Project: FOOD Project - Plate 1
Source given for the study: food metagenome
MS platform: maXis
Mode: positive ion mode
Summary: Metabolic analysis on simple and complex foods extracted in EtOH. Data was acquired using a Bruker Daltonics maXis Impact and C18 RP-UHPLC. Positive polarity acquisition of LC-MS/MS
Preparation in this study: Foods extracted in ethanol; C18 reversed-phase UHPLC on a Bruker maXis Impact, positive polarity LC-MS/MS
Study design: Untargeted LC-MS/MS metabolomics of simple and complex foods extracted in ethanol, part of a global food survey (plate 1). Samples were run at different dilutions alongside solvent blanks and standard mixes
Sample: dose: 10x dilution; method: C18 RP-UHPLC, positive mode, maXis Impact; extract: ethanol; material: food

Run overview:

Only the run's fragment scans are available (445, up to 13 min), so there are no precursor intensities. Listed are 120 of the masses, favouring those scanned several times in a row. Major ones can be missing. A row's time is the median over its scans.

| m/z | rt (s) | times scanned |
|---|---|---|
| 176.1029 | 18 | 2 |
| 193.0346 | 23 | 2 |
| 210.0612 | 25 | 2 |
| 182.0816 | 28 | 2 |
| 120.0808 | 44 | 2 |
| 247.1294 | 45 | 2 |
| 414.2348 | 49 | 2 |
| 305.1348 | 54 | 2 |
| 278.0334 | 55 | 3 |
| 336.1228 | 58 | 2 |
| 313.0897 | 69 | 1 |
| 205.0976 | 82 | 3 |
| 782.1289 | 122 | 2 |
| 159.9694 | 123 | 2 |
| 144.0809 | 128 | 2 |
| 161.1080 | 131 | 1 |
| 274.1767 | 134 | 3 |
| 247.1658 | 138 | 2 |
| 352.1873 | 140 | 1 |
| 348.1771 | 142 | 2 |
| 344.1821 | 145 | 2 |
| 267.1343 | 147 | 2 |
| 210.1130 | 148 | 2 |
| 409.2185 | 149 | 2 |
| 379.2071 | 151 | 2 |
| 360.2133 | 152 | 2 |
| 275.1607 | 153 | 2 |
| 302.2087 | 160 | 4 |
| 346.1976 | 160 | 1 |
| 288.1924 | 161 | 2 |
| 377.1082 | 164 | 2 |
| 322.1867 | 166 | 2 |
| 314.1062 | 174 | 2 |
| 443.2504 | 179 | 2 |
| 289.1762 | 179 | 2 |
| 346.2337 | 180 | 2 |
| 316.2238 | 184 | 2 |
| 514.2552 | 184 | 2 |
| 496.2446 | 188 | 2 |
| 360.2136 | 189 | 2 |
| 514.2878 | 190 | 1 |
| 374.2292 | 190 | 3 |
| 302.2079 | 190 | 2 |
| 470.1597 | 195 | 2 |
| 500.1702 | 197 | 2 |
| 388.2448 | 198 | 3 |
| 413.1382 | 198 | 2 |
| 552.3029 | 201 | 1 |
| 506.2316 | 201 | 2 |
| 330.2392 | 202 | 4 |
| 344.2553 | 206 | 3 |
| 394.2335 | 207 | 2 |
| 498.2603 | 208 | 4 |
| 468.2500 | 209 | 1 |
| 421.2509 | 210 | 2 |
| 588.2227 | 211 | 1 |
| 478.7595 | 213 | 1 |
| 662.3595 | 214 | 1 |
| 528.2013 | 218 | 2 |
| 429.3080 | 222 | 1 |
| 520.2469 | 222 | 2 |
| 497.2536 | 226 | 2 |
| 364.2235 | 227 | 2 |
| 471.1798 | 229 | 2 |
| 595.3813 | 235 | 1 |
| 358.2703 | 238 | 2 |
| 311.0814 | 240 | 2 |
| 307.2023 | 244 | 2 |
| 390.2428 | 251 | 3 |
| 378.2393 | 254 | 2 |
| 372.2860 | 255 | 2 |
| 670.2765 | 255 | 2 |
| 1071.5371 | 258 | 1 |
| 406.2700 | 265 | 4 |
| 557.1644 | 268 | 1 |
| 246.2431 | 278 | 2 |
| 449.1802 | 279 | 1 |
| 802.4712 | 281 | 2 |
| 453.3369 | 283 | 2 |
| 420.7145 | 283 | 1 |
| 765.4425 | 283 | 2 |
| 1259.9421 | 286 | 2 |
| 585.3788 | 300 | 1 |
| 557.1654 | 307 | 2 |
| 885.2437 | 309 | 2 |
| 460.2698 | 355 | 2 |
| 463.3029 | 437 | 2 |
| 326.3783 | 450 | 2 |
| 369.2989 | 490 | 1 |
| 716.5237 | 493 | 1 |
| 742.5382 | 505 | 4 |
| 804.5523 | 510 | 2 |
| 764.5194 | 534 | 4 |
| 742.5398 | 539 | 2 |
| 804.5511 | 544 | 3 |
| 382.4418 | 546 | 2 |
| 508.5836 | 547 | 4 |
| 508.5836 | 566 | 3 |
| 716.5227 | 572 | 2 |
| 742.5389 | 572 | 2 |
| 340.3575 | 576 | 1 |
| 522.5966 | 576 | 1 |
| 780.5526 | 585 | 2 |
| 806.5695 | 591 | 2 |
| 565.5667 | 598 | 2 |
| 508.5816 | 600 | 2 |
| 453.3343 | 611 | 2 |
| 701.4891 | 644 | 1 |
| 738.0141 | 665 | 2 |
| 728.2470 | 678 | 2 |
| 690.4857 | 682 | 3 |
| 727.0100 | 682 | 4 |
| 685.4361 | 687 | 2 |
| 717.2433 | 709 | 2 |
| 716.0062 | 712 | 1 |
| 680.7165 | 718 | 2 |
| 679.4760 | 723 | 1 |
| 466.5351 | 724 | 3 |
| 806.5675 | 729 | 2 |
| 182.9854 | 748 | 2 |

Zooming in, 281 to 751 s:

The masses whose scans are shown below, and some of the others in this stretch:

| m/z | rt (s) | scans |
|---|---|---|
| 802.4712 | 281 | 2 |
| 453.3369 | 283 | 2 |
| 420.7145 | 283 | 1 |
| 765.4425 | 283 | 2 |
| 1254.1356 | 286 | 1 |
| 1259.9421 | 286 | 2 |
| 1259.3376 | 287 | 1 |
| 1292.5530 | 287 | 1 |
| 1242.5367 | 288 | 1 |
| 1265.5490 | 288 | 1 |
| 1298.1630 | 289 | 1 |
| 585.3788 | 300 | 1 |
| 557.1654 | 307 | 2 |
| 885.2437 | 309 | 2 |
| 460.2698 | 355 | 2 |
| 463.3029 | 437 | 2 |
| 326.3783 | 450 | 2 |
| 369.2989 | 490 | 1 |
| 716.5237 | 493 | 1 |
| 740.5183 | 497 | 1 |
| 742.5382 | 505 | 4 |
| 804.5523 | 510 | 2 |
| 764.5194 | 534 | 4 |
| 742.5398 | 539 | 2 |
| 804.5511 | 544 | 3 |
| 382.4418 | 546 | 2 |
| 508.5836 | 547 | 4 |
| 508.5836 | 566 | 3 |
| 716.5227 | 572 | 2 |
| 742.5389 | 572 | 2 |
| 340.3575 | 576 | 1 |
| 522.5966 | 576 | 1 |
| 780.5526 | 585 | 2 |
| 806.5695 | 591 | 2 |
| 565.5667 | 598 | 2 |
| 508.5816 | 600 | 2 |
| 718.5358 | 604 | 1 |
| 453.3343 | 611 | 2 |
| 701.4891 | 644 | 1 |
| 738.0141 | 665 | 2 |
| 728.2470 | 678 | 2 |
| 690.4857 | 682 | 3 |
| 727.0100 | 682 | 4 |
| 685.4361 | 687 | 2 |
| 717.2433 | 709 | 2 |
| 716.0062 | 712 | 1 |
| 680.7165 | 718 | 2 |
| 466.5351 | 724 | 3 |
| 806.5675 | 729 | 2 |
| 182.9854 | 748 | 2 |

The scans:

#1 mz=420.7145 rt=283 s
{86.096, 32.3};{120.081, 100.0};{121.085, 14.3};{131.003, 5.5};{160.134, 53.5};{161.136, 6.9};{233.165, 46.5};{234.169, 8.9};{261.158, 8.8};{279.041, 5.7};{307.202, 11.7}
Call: By mass alone: 160.134 C8H18NO2+, 120.081 C8H10N+, 86.096 C5H12N+. Commonly read as 120.081 (phenylalanine immonium), 86.096 (leucine or isoleucine immonium), though other structures fit.

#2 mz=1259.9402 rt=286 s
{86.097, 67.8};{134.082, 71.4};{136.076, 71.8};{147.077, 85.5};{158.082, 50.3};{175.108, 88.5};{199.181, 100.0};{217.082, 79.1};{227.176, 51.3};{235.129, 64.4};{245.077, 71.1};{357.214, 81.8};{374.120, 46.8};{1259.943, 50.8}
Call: By mass alone: 158.082 C7H12NO3+, 147.077 C5H11N2O3+, 136.076 C8H10NO+, 134.082 C5H12NO3+, 86.097 C5H12N+. Commonly read as 136.076 (tyrosine immonium), 86.097 (leucine or isoleucine immonium), though other structures fit.

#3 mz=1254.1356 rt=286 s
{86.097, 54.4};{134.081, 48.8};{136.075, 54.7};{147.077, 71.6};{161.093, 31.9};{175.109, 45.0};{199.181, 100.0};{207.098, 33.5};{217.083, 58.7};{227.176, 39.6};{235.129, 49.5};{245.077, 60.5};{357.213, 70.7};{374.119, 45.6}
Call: By mass alone: 147.077 C5H11N2O3+, 134.081 C5H12NO3+, 86.097 C5H12N+. Commonly read as 86.097 (leucine or isoleucine immonium), though other structures fit.

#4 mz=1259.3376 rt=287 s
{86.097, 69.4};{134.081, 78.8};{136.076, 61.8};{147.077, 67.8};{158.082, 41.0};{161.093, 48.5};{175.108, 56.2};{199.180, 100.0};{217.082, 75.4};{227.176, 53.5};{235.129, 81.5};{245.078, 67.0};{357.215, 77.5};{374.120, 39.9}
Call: By mass alone: 147.077 C5H11N2O3+, 136.076 C8H10NO+, 86.097 C5H12N+. Commonly read as 136.076 (tyrosine immonium), 86.097 (leucine or isoleucine immonium), though other structures fit.

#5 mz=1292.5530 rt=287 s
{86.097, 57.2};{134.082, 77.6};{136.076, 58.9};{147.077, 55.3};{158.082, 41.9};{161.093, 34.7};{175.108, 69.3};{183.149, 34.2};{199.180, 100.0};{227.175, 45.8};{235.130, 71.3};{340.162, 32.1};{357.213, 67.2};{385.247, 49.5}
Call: By mass alone: 161.093 C6H13N2O3+, 158.082 C7H12NO3+, 136.076 C8H10NO+, 86.097 C5H12N+. Commonly read as 136.076 (tyrosine immonium), 86.097 (leucine or isoleucine immonium), though other structures fit.

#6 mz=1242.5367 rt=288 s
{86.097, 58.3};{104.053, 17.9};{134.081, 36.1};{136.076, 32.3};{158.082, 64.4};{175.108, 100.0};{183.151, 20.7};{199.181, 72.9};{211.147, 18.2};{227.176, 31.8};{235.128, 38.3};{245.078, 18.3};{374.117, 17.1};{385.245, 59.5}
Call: By mass alone: 158.082 C7H12NO3+, 136.076 C8H10NO+, 134.081 C5H12NO3+, 86.097 C5H12N+. Commonly read as 136.076 (tyrosine immonium), 86.097 (leucine or isoleucine immonium), though other structures fit.

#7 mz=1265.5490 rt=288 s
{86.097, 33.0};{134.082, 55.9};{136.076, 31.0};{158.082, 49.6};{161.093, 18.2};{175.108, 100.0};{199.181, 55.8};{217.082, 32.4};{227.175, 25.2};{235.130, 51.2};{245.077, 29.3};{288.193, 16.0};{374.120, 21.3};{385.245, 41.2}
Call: By mass alone: 161.093 C6H13N2O3+, 158.082 C7H12NO3+, 136.076 C8H10NO+, 134.082 C5H12NO3+, 86.097 C5H12N+. Commonly read as 136.076 (tyrosine immonium), 86.097 (leucine or isoleucine immonium), though other structures fit.

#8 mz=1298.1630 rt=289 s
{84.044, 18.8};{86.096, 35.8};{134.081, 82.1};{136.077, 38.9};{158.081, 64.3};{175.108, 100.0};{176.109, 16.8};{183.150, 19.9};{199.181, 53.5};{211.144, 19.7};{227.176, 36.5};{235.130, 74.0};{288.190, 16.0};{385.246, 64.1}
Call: By mass alone: 134.081 C5H12NO3+, 86.096 C5H12N+, 84.044 C4H6NO+. Commonly read as 86.096 (leucine or isoleucine immonium), 84.044 (glutamate or glutamine fragment), though other structures fit.

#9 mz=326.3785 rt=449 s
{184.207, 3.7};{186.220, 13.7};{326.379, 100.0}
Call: Composition C22H48N+; not identified further. This scan alone may not settle the call.

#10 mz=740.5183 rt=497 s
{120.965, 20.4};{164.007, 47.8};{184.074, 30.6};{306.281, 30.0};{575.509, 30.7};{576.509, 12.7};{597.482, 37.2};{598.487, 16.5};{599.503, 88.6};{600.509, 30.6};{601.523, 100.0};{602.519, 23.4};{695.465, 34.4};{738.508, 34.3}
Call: Best ion formula, uncertain: C39H76NNaO8P+. This ion alone may not settle the call. Estimated probability 0.84.
Peak assignments: 599.503: C37H68NaO4+; 695.465: C37H69NaO8P+ (loss of C2H7N)

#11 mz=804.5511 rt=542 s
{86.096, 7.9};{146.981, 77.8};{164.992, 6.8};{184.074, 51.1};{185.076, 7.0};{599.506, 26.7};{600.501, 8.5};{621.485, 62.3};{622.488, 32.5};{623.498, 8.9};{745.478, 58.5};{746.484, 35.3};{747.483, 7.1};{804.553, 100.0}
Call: Tentatively the lipid PC 36:4 (C44H80NO8P, [M+Na]+). Estimated probability 0.61.
Peak assignments: 86.096: C5H12N+; 146.981: C2H5NaO4P+; 164.992: C2H7NaO5P+; 599.506: C39H67O4+; 600.501: C38H66NO4+; 745.478: C41H71NaO8P+ (loss of C3H9N); 746.484: C41H72NaO8P+•; 804.553: C44H80NNaO8P+ (precursor)

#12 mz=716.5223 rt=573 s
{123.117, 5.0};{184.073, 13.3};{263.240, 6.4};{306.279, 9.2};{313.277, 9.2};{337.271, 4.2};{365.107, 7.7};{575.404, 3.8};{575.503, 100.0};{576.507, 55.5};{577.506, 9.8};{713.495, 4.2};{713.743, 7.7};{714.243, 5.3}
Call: Composition C39H75NO8P+; not identified further. Estimated probability 0.95. Likely class: Glycerophospholipids. This scan alone may not settle the call.
Peak assignments: 123.117: C9H15+; 184.073: C5H15NO4P+; 306.279: C20H36NO+; 575.503: C37H67O4+

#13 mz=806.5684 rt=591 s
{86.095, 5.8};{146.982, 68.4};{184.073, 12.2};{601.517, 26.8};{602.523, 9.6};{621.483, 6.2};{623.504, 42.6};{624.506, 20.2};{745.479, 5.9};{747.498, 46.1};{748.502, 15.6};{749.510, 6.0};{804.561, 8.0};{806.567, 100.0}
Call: Best ion formula, uncertain: C44H82NNaO8P+. Estimated probability 0.74. Likely class: Glycerophospholipids.
Peak assignments: 146.982: C2H5NaO4P+; 747.498: C41H73NaO8P+ (loss of C3H9N); 749.510: C41H75NaO8P+ (loss of C3H7N)

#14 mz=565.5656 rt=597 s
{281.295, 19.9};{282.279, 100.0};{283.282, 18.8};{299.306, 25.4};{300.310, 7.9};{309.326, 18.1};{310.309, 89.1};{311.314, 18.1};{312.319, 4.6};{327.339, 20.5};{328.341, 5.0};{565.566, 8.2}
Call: Best ion formula, uncertain: C36H73N2O2+. This spectrum alone may not be enough to confirm it. Estimated probability 0.76.
Chance of each structure for C36H72N2O2 [M+H]+: N-[2-(hexadecanoylamino)ethyl]octadecanamide, CCCCCCCCCCCCCCCCCC(=O)NCCNC(=O)CCCCCCCCCCCCCCC, p=11%; CCCCCCCCCCCCCCCC(=O)NCCN(CC)C(=O)CCCCCCCCCCCCCCC (in silico), p=5%; something else, p=84%
Peak assignments: 281.295: C18H37N2+; 282.279: C18H36NO+; 299.306: C18H39N2O+; 309.326: C20H41N2+; 565.566: C36H73N2O2+ (precursor)

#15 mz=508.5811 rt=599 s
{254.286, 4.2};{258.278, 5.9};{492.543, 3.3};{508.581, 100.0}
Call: Best ion formula, uncertain: C35H74N+. This scan alone may not settle the call.

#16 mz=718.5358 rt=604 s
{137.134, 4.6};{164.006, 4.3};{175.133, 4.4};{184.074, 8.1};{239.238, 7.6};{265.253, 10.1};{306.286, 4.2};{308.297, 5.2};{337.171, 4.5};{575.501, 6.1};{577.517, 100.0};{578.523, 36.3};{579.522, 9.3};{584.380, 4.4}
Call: Composition C39H77NO8P+; not identified further. This scan alone may not settle the call.

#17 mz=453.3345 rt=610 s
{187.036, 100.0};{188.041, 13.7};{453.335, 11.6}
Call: Best ion formula, uncertain: C28H46NaO3+. This ion alone may not settle the call. Estimated probability 0.64.
Peak assignments: 187.036: C9H8NaO3+; 453.335: C28H46NaO3+ (precursor)

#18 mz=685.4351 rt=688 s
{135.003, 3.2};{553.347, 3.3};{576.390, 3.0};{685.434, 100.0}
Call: Tentatively Tris(2,4-di-tert-butylphenyl)phosphate, CC(C)(C)c1ccc(OP(=O)(Oc2ccc(C(C)(C)C)cc2C(C)(C)C)Oc2ccc(C(C)(C)C)cc2C(C)(C)C)c(C(C)(C)C)c1 (C42H63O4P, [M+Na]+). This ion alone may not settle the call. Estimated probability 0.56.

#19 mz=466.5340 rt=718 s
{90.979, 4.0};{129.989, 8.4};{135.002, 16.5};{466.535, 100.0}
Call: Best ion formula, uncertain: C32H68N+. This scan alone may not settle the call.

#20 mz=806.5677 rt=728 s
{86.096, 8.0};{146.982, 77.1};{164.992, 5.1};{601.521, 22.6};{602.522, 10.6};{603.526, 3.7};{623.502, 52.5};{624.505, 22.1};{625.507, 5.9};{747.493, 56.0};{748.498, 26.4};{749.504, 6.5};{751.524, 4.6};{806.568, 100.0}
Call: Best ion formula, uncertain: C44H82NNaO8P+. Estimated probability 0.74. Likely class: Glycerophospholipids.
Peak assignments: 86.096: C5H12N+; 146.982: C2H5NaO4P+; 164.992: C2H7NaO5P+; 601.521: C39H69O4+; 747.493: C41H73NaO8P+ (loss of C3H9N); 751.524: C41H77NaO8P+ (loss of C3H5N); 806.568: C44H82NNaO8P+ (precursor)

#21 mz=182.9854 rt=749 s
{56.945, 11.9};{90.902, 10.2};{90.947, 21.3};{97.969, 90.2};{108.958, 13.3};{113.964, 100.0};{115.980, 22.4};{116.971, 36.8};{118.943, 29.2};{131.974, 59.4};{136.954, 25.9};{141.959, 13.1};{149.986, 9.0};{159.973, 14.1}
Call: Reads as inorganic or metal-containing ion. Estimated probability 0.80.

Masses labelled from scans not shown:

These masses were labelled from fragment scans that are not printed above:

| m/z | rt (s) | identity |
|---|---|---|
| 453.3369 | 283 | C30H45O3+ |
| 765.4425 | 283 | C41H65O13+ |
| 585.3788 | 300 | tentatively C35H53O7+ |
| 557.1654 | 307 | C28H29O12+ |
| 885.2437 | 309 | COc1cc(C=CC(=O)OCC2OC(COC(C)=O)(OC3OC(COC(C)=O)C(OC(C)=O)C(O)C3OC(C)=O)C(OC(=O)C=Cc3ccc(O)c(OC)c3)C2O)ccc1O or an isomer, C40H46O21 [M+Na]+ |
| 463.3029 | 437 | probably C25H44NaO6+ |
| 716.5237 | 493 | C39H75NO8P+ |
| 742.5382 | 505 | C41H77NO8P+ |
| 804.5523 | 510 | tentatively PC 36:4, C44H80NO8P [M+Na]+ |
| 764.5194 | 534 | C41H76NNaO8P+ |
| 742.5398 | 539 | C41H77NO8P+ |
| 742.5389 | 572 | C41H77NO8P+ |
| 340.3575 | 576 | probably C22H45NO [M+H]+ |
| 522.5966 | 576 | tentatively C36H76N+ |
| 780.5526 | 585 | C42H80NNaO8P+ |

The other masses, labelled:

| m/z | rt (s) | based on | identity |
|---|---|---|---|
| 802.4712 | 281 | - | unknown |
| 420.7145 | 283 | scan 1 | unknown |
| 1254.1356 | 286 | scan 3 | unknown |
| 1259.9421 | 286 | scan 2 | unknown |
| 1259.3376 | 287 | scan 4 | unknown |
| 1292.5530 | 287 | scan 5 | unknown |
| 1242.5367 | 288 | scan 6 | unknown |
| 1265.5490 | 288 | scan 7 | unknown |
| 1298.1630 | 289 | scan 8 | unknown |
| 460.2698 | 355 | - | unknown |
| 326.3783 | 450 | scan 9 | probably C22H48N+ |
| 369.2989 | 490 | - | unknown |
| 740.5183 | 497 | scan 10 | tentatively C39H76NNaO8P+ |
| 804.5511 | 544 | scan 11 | tentatively PC 36:4, C44H80NO8P [M+Na]+ |
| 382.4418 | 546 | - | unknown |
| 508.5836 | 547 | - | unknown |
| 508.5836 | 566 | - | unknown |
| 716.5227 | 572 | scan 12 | probably C39H75NO8P+ |
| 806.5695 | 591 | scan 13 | tentatively C44H82NNaO8P+ |
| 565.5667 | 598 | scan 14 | tentatively C36H73N2O2+ |
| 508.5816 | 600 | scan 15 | tentatively C35H74N+ |
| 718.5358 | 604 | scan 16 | probably C39H77NO8P+ |
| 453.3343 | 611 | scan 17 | tentatively C28H46NaO3+ |
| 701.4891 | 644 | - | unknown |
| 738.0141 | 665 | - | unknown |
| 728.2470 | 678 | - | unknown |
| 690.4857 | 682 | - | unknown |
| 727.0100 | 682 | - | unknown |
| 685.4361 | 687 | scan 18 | tentatively Tris(2,4-di-tert-butylphenyl)phosphate, C42H63O4P [M+Na]+, usually a lab contaminant |
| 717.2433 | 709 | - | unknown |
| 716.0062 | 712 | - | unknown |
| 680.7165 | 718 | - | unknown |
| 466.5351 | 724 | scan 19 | tentatively C32H68N+ |
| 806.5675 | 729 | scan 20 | tentatively C44H82NNaO8P+ |
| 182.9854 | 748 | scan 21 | probably an inorganic or metal-containing ion |